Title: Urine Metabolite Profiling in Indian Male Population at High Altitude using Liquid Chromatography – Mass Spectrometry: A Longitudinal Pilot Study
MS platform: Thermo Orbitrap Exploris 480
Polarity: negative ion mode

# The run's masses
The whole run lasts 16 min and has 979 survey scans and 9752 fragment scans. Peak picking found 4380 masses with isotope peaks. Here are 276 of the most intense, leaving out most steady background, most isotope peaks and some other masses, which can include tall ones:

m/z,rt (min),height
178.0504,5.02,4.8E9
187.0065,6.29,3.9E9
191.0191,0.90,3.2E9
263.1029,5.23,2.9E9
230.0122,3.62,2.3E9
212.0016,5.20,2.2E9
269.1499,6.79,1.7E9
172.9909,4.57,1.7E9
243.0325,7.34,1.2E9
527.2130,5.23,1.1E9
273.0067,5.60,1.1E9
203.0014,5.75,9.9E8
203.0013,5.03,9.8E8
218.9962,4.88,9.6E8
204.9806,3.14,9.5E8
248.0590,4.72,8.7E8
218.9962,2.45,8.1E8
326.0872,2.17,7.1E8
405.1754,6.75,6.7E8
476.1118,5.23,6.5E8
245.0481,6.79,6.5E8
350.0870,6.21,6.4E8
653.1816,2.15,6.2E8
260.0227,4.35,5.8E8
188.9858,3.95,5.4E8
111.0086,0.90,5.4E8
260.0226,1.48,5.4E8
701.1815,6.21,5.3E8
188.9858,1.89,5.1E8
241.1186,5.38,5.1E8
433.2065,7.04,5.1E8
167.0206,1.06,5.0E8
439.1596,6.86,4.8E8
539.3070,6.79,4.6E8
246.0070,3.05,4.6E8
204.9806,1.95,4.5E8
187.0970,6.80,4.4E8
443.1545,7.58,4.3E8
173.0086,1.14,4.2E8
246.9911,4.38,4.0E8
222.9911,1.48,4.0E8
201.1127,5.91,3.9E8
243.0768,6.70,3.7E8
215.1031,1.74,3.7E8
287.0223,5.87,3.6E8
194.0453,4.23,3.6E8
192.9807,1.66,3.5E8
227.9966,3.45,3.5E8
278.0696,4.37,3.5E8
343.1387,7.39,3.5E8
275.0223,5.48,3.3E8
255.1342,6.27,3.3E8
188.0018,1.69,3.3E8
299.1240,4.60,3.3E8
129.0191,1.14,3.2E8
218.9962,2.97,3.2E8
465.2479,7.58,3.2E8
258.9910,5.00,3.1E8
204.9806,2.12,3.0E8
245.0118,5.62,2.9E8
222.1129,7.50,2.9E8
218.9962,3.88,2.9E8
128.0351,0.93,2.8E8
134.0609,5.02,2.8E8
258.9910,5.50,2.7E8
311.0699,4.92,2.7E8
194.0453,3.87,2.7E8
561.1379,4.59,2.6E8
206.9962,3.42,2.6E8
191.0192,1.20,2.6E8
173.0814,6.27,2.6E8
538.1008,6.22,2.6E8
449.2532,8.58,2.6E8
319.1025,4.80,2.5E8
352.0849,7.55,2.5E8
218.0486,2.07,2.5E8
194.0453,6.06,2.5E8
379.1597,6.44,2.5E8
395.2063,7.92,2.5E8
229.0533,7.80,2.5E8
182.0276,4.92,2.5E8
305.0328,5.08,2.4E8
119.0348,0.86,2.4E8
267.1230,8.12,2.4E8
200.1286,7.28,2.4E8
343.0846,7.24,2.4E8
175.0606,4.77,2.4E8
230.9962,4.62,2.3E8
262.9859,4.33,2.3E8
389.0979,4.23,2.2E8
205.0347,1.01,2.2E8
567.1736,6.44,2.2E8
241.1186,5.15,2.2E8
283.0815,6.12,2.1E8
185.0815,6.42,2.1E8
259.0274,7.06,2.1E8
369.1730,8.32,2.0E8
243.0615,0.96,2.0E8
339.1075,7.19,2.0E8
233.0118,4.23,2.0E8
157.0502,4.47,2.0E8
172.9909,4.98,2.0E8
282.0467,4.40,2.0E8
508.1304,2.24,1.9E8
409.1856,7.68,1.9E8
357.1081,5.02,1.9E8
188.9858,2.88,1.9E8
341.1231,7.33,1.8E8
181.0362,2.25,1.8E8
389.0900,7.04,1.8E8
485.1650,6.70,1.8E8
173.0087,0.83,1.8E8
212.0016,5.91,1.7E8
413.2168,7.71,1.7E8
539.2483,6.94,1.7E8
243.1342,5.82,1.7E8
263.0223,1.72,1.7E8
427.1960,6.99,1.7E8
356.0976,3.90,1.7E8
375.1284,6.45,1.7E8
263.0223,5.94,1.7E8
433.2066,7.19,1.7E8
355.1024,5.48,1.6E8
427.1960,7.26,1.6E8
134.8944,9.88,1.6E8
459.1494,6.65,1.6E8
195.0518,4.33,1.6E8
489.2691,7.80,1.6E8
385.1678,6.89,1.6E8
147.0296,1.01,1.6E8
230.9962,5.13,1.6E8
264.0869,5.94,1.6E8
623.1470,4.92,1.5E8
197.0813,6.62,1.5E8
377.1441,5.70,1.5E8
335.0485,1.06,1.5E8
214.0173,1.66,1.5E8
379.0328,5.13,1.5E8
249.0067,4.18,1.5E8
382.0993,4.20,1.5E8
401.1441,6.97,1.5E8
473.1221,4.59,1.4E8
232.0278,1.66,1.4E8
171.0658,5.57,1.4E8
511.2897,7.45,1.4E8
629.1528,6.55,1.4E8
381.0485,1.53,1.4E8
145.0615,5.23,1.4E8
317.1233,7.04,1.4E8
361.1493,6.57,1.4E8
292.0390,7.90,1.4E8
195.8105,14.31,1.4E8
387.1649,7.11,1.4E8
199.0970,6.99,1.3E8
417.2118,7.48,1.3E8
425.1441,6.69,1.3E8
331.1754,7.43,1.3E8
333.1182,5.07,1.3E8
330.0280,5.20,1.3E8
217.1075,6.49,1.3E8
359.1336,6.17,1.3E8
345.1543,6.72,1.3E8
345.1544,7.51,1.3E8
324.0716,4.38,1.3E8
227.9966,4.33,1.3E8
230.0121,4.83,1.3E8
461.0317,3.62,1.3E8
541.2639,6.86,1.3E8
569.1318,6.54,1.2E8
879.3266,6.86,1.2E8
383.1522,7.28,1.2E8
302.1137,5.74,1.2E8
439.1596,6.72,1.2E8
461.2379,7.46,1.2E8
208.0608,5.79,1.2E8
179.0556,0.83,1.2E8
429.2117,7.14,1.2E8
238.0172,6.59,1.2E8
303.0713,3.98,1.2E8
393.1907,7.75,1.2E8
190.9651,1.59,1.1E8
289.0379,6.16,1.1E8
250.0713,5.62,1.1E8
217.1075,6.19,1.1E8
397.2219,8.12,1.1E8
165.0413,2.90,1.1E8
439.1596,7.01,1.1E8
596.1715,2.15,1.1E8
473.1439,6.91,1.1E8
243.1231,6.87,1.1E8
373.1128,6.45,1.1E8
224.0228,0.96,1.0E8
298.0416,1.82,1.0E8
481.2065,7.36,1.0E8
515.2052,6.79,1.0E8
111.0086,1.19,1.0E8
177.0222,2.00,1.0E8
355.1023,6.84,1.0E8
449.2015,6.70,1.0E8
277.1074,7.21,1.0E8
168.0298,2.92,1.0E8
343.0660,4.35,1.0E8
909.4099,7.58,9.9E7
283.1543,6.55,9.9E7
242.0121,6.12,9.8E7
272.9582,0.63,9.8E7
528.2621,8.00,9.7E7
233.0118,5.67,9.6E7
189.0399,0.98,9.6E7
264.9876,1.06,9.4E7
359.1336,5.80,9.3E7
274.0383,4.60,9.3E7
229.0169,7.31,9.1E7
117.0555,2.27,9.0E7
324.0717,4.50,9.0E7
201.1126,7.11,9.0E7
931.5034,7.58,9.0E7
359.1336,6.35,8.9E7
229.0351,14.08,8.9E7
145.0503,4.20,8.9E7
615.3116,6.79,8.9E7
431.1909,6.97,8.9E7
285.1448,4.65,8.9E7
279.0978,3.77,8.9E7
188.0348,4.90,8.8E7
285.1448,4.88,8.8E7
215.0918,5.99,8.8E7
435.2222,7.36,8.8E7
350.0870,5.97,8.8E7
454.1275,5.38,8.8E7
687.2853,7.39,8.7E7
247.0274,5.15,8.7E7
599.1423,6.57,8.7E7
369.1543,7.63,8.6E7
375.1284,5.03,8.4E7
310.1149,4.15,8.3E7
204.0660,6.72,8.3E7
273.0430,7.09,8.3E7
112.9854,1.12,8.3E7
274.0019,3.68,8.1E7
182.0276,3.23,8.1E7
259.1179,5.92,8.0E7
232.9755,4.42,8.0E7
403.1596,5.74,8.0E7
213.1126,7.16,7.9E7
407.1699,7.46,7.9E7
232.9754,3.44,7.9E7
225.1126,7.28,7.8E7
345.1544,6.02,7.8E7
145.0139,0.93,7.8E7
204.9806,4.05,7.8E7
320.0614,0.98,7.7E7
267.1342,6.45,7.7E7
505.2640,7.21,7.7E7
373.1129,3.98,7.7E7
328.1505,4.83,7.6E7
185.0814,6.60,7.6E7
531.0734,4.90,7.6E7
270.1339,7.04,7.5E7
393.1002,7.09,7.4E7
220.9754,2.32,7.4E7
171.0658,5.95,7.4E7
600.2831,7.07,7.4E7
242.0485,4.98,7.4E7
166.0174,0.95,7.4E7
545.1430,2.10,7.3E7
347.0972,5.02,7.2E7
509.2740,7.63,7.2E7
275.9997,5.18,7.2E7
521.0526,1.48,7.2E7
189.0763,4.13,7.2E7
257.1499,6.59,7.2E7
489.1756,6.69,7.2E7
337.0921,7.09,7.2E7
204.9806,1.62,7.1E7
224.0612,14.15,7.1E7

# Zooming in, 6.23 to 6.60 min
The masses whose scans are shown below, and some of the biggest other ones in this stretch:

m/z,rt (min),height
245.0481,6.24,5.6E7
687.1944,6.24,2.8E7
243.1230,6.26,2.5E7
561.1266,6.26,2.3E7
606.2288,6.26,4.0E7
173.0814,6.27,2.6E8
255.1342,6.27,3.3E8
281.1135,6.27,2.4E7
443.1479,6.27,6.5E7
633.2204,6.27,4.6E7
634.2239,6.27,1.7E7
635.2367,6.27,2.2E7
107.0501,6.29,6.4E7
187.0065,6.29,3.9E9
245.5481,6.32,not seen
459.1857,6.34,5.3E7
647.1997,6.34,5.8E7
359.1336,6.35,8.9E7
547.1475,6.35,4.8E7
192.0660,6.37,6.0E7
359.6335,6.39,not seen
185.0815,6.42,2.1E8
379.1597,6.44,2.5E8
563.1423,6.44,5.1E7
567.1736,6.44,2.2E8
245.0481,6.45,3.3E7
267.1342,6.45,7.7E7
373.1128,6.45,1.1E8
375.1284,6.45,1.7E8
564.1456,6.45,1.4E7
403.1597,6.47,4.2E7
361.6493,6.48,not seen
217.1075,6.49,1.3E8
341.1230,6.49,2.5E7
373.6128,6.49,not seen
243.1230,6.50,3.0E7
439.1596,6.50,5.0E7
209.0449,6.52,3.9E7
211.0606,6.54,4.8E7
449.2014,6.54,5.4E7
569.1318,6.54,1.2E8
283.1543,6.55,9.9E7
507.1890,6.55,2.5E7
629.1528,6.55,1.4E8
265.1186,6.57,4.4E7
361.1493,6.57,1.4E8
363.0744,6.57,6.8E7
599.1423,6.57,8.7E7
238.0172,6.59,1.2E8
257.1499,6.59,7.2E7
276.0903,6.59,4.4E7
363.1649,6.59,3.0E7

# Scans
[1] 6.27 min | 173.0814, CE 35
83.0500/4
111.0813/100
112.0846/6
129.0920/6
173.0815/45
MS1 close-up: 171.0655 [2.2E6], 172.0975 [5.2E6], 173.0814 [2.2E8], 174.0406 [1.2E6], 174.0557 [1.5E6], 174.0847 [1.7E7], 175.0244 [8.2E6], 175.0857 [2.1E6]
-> [M-H]- of Suberic acid (C8H14O4); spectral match. O=C(O)CCCCCCC(=O)O.
Peak assignments: m/z 173.0815 C8H13O4- (precursor); m/z 129.0920 C7H13O2-; m/z 111.0813 C7H11O-; m/z 83.0500 C5H7O-

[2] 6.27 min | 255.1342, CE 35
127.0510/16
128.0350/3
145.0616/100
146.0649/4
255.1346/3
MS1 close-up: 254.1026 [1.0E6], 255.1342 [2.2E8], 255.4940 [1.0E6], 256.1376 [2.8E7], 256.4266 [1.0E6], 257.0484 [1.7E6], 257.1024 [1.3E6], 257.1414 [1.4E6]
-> Likely formula C12H20N2O4 ([M-H]-, ion C12H19N2O4-). Likely class: Carboxylic acids and derivatives.
Peak assignments: m/z 255.1346 C12H19N2O4- (precursor); m/z 145.0616 C5H9N2O3-; m/z 127.0510 C5H7N2O2-
Candidates for C12H20N2O4 [M-H]-, with the chance of each: 14% 5-amino-2-(hept-3-enoylamino)-5-oxopentanoic acid, CCCC=CCC(=O)NC(CCC(N)=O)C(=O)O (in silico); 11% N(2)-[(2E)-3-methylhex-2-enoyl]-glutamine, CCCC(C)=CC(=O)NC(CCC(N)=O)C(=O)O; 75% other

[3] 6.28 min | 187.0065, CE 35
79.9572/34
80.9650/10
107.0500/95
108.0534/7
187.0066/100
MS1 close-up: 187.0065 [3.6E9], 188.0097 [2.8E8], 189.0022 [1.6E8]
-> [M-H]- of C7H8O4S, probably p-Cresol sulfate, Cc1ccc(OS(=O)(=O)O)cc1.
Peak assignments: m/z 187.0066 C7H7O4S- (precursor); m/z 107.0500 C7H7O- (*Oc1ccc(C)cc1); m/z 80.9650 HO3S-
Candidates for C7H8O4S [M-H]-, with the chance of each: 74% p-Cresol sulfate, Cc1ccc(OS(=O)(=O)O)cc1; 5% o-cresol sulfate, Cc1ccccc1OS(=O)(=O)O; 21% other

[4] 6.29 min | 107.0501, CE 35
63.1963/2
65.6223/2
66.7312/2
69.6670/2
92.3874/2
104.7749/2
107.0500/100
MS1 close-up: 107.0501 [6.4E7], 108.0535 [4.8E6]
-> Appears at about the same time as scan 3, which has this ion among its fragments, so it may be a piece formed before the scan. From this scan alone: The ion is C7H7O-. Possibly formed in the source.

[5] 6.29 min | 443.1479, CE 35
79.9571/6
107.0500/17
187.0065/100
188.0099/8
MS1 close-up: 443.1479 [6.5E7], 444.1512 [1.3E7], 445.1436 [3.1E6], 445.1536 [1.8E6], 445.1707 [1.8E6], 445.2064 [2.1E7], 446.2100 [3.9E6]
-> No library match. Formula candidates: C19H27N2O8S- 0.89. If right, neutral C19H28N2O8S, [M-H]-. If C19H27N2O8S-: peaks explained: 187.0065 C7H7O4S-, 107.0500 C7H7O-.

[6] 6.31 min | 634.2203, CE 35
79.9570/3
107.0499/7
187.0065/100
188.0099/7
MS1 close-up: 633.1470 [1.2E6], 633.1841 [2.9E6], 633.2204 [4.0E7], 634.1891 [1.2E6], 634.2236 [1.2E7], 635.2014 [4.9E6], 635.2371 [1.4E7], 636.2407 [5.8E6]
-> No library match. Formula candidates: C33H36N3O8S- 0.12. Low-mass fragments fit 107.0499 C7H7O-.

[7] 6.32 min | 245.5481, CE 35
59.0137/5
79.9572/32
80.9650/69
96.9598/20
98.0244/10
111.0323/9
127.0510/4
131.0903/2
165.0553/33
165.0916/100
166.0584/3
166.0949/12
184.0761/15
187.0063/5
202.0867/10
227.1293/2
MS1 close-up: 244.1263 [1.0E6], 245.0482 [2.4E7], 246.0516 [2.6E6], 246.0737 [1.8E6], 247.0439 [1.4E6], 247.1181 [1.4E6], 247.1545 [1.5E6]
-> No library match. No formula scored well.

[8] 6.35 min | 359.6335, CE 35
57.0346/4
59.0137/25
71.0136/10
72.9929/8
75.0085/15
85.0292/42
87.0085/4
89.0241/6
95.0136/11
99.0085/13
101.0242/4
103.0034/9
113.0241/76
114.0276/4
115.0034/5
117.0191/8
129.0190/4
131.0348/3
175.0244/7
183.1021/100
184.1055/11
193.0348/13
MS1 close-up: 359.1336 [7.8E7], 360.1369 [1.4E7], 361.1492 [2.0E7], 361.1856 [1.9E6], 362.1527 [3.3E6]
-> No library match. No formula scored well. Low-mass fragments fit 117.0191 C4H5O4-, 113.0241 C5H5O3-, 103.0034 C3H3O4-, 99.0085 C4H3O3-, 95.0136 C5H3O2-, 89.0241 C3H5O3-, 85.0292 C4H5O2-, 75.0085 C2H3O3-, 72.9929 C2HO3-, 71.0136 C3H3O2-, 59.0137 C2H3O2-. Commonly read as 113.0241 (hexuronic acid or hexose fragment), though other structures fit.

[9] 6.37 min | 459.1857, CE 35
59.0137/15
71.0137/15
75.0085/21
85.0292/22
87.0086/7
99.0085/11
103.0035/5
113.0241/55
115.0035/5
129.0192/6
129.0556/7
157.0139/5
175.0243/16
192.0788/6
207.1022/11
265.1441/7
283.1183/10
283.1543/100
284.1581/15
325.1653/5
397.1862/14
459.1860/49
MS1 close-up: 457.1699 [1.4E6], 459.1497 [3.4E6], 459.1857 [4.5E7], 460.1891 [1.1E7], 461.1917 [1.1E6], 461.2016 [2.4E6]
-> Likely formula C21H32O11 ([M-H]-, ion C21H31O11-).
Peak assignments: m/z 459.1860 C21H31O11- (precursor); m/z 397.1862 C20H29O8-; m/z 325.1653 C17H25O6-; m/z 283.1543 C15H23O5-; m/z 283.1183 C14H19O6-; m/z 265.1441 C15H21O4-; m/z 207.1022 C12H15O3-; m/z 175.0243 C6H7O6-; m/z 157.0139 C6H5O5-; m/z 129.0556 C6H9O3-; m/z 129.0192 C5H5O4-; m/z 115.0035 C4H3O4-; m/z 113.0241 C5H5O3-; m/z 103.0035 C3H3O4-; m/z 99.0085 C4H3O3-; m/z 87.0086 C3H3O3-; m/z 85.0292 C4H5O2-; m/z 75.0085 C2H3O3-; m/z 71.0137 C3H3O2-; m/z 59.0137 C2H3O2-

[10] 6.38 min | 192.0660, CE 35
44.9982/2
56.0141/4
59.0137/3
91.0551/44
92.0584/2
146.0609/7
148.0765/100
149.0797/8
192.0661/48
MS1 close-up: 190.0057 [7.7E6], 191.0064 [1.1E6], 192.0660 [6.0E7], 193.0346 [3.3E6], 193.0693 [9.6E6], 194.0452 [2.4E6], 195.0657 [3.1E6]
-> The ion is C10H10NO3-.
Peak assignments: m/z 192.0661 C10H10NO3- (precursor); m/z 148.0765 C9H10NO-; m/z 146.0609 C9H8NO-; m/z 91.0551 C7H7-

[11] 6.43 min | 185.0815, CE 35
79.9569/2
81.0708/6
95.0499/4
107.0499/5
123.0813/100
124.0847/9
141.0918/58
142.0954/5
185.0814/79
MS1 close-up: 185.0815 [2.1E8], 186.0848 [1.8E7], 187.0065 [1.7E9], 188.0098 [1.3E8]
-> Likely formula C9H14O4 ([M-H]-, ion C9H13O4-).
Peak assignments: m/z 185.0814 C9H13O4- (precursor); m/z 141.0918 C8H13O2-; m/z 123.0813 C8H11O-; m/z 107.0499 C7H7O-; m/z 81.0708 C6H9-

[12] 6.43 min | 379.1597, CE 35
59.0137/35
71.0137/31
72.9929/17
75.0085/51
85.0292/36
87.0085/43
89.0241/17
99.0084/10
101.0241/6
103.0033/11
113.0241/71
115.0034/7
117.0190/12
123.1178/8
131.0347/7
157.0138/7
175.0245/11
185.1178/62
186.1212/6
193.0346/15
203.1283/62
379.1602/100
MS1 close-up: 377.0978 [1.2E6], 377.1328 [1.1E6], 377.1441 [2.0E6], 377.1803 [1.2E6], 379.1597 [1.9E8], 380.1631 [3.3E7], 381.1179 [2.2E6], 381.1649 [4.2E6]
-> The ion is C16H27O10-.
Peak assignments: m/z 379.1602 C16H27O10- (precursor); m/z 203.1283 C10H19O4-; m/z 193.0346 C6H9O7-; m/z 185.1178 C10H17O3-; m/z 175.0245 C6H7O6-; m/z 157.0138 C6H5O5-; m/z 131.0347 C5H7O4-; m/z 123.1178 C9H15-; m/z 117.0190 C4H5O4-; m/z 115.0034 C4H3O4-; m/z 113.0241 C5H5O3-; m/z 103.0033 C3H3O4-; m/z 101.0241 C4H5O3-; m/z 99.0084 C4H3O3-; m/z 89.0241 C3H5O3-; m/z 87.0085 C3H3O3-; m/z 85.0292 C4H5O2-; m/z 75.0085 C2H3O3-; m/z 72.9929 C2HO3-; m/z 71.0137 C3H3O2-; m/z 59.0137 C2H3O2-

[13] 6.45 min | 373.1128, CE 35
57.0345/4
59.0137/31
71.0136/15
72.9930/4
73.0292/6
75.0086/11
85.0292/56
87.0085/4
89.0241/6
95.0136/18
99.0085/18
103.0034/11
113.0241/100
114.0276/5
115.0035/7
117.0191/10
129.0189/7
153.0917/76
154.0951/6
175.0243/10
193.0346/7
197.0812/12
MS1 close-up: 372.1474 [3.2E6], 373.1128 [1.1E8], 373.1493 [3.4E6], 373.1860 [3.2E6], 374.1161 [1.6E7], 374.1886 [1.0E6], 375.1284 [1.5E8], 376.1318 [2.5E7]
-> Likely formula C16H22O10 ([M-H]-, ion C16H21O10-).
Peak assignments: m/z 197.0812 C10H13O4-; m/z 193.0346 C6H9O7-; m/z 175.0243 C6H7O6-; m/z 153.0917 C9H13O2-; m/z 129.0189 C5H5O4-; m/z 117.0191 C4H5O4-; m/z 115.0035 C4H3O4-; m/z 113.0241 C5H5O3-; m/z 103.0034 C3H3O4-; m/z 99.0085 C4H3O3-; m/z 95.0136 C5H3O2-; m/z 89.0241 C3H5O3-; m/z 87.0085 C3H3O3-; m/z 85.0292 C4H5O2-; m/z 75.0086 C2H3O3-; m/z 73.0292 C3H5O2-; m/z 72.9930 C2HO3-; m/z 71.0136 C3H3O2-; m/z 59.0137 C2H3O2-; m/z 57.0345 C3H5O-

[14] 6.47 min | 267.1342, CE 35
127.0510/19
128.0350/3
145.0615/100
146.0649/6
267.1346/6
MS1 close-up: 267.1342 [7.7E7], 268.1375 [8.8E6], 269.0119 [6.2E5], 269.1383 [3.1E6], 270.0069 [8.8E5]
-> Likely formula C13H20N2O4 ([M-H]-, ion C13H19N2O4-). Likely class: Carboxylic acids and derivatives.
Peak assignments: m/z 267.1346 C13H19N2O4- (precursor); m/z 145.0615 C5H9N2O3-; m/z 127.0510 C5H7N2O2-

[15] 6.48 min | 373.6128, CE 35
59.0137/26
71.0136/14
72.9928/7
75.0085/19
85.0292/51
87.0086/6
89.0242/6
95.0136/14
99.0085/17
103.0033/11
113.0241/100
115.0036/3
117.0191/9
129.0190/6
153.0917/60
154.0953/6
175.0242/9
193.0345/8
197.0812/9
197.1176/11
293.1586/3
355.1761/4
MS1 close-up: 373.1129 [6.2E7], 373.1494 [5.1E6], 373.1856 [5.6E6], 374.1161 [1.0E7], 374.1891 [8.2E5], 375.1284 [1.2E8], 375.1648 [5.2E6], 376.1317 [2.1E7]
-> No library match. No formula scored well. Low-mass fragments fit 153.0917 C9H13O2-, 129.0190 C5H5O4-, 117.0191 C4H5O4-, 113.0241 C5H5O3-, 103.0033 C3H3O4-, 99.0085 C4H3O3-, 95.0136 C5H3O2-, 89.0242 C3H5O3-, 87.0086 C3H3O3-, 85.0292 C4H5O2-, 75.0085 C2H3O3-, 72.9928 C2HO3-, 71.0136 C3H3O2-, 59.0137 C2H3O2-. Commonly read as 113.0241 (hexuronic acid or hexose fragment), though other structures fit.

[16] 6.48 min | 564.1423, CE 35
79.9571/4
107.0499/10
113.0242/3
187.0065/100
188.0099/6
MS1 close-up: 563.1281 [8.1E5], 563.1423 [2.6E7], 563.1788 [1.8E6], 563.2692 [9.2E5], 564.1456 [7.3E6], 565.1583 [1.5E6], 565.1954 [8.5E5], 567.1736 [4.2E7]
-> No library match. Formula candidates: C28H26N3O8S- 0.12. Low-mass fragments fit 107.0499 C7H7O-.

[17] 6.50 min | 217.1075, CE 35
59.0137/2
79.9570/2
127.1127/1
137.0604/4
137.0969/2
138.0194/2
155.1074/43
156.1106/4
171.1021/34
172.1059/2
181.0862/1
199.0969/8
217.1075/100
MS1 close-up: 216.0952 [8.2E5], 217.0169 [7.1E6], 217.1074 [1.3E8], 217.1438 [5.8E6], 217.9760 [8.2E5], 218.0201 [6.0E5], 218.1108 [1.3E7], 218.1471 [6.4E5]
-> The ion is C10H17O5-.
Peak assignments: m/z 217.1075 C10H17O5- (precursor); m/z 199.0969 C10H15O4-; m/z 171.1021 C9H15O3-; m/z 155.1074 C9H15O2-; m/z 137.0969 C9H13O-; m/z 137.0604 C8H9O2-; m/z 59.0137 C2H3O2-

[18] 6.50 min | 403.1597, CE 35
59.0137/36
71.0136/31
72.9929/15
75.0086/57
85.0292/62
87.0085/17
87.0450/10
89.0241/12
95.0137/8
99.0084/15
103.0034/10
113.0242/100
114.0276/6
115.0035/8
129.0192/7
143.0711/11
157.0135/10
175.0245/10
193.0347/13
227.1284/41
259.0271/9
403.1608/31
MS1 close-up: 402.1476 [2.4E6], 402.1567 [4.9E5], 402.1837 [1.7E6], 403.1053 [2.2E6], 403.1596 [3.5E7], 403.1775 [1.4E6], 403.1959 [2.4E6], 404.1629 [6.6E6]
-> Likely formula C18H28O10 ([M-H]-, ion C18H27O10-).
Peak assignments: m/z 403.1608 C18H27O10- (precursor); m/z 227.1284 C12H19O4-; m/z 193.0347 C6H9O7-; m/z 175.0245 C6H7O6-; m/z 157.0135 C6H5O5-; m/z 143.0711 C7H11O3-; m/z 129.0192 C5H5O4-; m/z 115.0035 C4H3O4-; m/z 113.0242 C5H5O3-; m/z 103.0034 C3H3O4-; m/z 99.0084 C4H3O3-; m/z 95.0137 C5H3O2-; m/z 89.0241 C3H5O3-; m/z 87.0450 C4H7O2-; m/z 87.0085 C3H3O3-; m/z 85.0292 C4H5O2-; m/z 75.0086 C2H3O3-; m/z 72.9929 C2HO3-; m/z 71.0136 C3H3O2-; m/z 59.0137 C2H3O2-

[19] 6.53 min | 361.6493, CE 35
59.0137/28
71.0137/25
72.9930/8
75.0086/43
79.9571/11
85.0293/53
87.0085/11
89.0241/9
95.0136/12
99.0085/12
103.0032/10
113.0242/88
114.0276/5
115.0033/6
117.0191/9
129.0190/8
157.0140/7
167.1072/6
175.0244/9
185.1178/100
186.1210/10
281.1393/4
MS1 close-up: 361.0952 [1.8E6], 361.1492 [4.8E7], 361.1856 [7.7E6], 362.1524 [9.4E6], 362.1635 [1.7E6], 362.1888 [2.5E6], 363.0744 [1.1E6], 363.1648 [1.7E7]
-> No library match. No formula scored well. Low-mass fragments fit 157.0140 C6H5O5-, 129.0190 C5H5O4-, 117.0191 C4H5O4-, 115.0033 C4H3O4-, 113.0242 C5H5O3-, 103.0032 C3H3O4-, 99.0085 C4H3O3-, 95.0136 C5H3O2-, 89.0241 C3H5O3-, 87.0085 C3H3O3-, 85.0293 C4H5O2-, 75.0086 C2H3O3-, 72.9930 C2HO3-, 71.0137 C3H3O2-, 59.0137 C2H3O2-. Commonly read as 113.0242 (hexuronic acid or hexose fragment), though other structures fit.

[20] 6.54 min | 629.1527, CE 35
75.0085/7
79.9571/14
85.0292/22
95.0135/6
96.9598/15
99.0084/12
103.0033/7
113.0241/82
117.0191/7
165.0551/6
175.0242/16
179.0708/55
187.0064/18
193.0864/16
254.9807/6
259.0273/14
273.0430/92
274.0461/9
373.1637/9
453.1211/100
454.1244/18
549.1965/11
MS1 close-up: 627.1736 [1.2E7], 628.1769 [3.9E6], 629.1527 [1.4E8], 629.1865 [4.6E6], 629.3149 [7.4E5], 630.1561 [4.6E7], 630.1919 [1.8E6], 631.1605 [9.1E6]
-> Likely formula C27H34O15S ([M-H]-, ion C27H33O15S-). Likely class: Diarylheptanoids.
Peak assignments: m/z 549.1965 C27H33O12-; m/z 453.1211 C21H25O9S-; m/z 373.1637 C21H25O6-; m/z 273.0430 C11H13O6S-; m/z 259.0273 C10H11O6S-; m/z 254.9807 C6H7O9S-; m/z 193.0864 C11H13O3-; m/z 187.0064 C7H7O4S-; m/z 179.0708 C10H11O3-; m/z 175.0242 C6H7O6-; m/z 165.0551 C9H9O3-; m/z 117.0191 C4H5O4-; m/z 113.0241 C5H5O3-; m/z 103.0033 C3H3O4-; m/z 99.0084 C4H3O3-; m/z 96.9598 HO4S-; m/z 95.0135 C5H3O2-; m/z 85.0292 C4H5O2-; m/z 75.0085 C2H3O3-

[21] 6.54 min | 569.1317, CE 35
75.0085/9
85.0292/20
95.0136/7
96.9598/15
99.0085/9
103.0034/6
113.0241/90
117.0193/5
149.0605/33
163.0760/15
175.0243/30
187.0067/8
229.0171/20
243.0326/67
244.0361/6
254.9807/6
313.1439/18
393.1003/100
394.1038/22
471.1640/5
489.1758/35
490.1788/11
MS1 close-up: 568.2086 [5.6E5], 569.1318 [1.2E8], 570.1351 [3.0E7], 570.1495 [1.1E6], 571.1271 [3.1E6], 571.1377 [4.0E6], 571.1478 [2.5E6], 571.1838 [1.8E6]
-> Likely formula C25H30O13S ([M-H]-, ion C25H29O13S-).
Peak assignments: m/z 489.1758 C25H29O10-; m/z 471.1640 C25H27O9-; m/z 393.1003 C19H21O7S-; m/z 313.1439 C19H21O4-; m/z 254.9807 C6H7O9S-; m/z 243.0326 C10H11O5S-; m/z 229.0171 C9H9O5S-; m/z 187.0067 C7H7O4S-; m/z 175.0243 C6H7O6-; m/z 163.0760 C10H11O2-; m/z 149.0605 C9H9O2-; m/z 117.0193 C4H5O4-; m/z 113.0241 C5H5O3-; m/z 103.0034 C3H3O4-; m/z 99.0085 C4H3O3-; m/z 96.9598 HO4S-; m/z 95.0136 C5H3O2-; m/z 85.0292 C4H5O2-; m/z 75.0085 C2H3O3-

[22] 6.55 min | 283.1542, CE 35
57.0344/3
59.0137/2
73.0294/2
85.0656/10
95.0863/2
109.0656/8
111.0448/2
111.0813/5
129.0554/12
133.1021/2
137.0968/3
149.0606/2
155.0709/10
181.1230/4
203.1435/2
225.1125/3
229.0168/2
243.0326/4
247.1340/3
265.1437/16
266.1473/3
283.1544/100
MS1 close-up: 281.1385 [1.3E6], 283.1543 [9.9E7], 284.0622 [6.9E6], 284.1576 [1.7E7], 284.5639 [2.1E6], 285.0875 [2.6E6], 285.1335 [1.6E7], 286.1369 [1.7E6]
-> Likely formula C15H24O5 ([M-H]-, ion C15H23O5-).
Peak assignments: m/z 283.1544 C15H23O5- (precursor); m/z 265.1437 C15H21O4-; m/z 247.1340 C15H19O3-; m/z 225.1125 C12H17O4-; m/z 203.1435 C14H19O-; m/z 181.1230 C11H17O2-; m/z 155.0709 C8H11O3-; m/z 149.0606 C9H9O2-; m/z 137.0968 C9H13O-; m/z 133.1021 C10H13-; m/z 129.0554 C6H9O3-; m/z 111.0813 C7H11O-; m/z 111.0448 C6H7O2-; m/z 109.0656 C7H9O-; m/z 95.0863 C7H11-; m/z 85.0656 C5H9O-; m/z 73.0294 C3H5O2-; m/z 59.0137 C2H3O2-; m/z 57.0344 C3H5O-

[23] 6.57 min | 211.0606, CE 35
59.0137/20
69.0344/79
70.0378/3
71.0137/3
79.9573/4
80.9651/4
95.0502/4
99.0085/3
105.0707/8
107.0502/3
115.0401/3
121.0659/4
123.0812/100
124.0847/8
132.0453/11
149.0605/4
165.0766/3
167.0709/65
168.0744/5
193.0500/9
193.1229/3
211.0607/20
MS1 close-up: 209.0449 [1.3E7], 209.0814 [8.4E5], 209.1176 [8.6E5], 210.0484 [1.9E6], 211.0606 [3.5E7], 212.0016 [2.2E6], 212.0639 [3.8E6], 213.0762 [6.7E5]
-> Likely formula C10H12O5 ([M-H]-, ion C10H11O5-).
Peak assignments: m/z 211.0607 C10H11O5- (precursor); m/z 193.0500 C10H9O4-; m/z 167.0709 C9H11O3-; m/z 123.0812 C8H11O-; m/z 105.0707 C8H9-; m/z 95.0502 C6H7O-; m/z 69.0344 C4H5O-; m/z 59.0137 C2H3O2-

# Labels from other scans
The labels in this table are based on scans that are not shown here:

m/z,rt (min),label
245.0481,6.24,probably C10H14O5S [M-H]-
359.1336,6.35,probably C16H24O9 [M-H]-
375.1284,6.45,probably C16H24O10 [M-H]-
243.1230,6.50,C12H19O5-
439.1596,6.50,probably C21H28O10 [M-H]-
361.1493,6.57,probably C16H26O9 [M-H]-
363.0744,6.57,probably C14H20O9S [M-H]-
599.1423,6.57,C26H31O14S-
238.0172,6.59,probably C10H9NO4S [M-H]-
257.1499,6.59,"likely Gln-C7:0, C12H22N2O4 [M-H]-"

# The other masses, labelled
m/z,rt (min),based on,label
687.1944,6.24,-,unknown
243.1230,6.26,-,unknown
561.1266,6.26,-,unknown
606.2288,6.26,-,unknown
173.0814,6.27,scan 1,"putatively Suberic acid, C8H14O4 [M-H]-"
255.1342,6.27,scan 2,probably C12H20N2O4 [M-H]-
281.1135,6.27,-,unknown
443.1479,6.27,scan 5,unknown
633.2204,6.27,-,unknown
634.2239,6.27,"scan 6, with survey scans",probably an isotope peak of 633.2204
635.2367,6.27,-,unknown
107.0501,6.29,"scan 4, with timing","C7H7O-, probably an in-source fragment of the molecule that gives 187.0065 (likely p-Cresol sulfate)"
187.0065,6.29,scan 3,"likely p-Cresol sulfate, C7H8O4S [M-H]-"
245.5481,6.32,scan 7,unknown
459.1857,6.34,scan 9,probably C21H32O11 [M-H]-
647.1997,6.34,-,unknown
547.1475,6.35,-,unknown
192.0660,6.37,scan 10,C10H10NO3-
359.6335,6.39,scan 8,unknown
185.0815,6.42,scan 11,probably C9H14O4 [M-H]-
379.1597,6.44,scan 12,C16H27O10-
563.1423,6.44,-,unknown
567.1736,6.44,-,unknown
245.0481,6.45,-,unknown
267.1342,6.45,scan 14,probably C13H20N2O4 [M-H]-
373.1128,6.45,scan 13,probably C16H22O10 [M-H]-
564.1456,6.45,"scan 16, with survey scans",probably an isotope peak of 563.1423
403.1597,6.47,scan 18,probably C18H28O10 [M-H]-
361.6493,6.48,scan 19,unknown
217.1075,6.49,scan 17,C10H17O5-
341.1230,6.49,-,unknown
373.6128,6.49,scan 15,unknown
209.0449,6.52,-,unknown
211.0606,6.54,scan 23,probably C10H12O5 [M-H]-
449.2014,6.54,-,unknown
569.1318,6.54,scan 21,probably C25H30O13S [M-H]-
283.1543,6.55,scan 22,probably C15H24O5 [M-H]-
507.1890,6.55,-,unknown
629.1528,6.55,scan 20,probably C27H34O15S [M-H]-
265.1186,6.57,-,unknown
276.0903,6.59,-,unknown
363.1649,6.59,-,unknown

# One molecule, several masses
- At 6.29 min, 2 masses probably come from one molecule, likely p-Cresol sulfate (C7H8O4S): 187.0065 [M-H]- and 107.0501 fragment.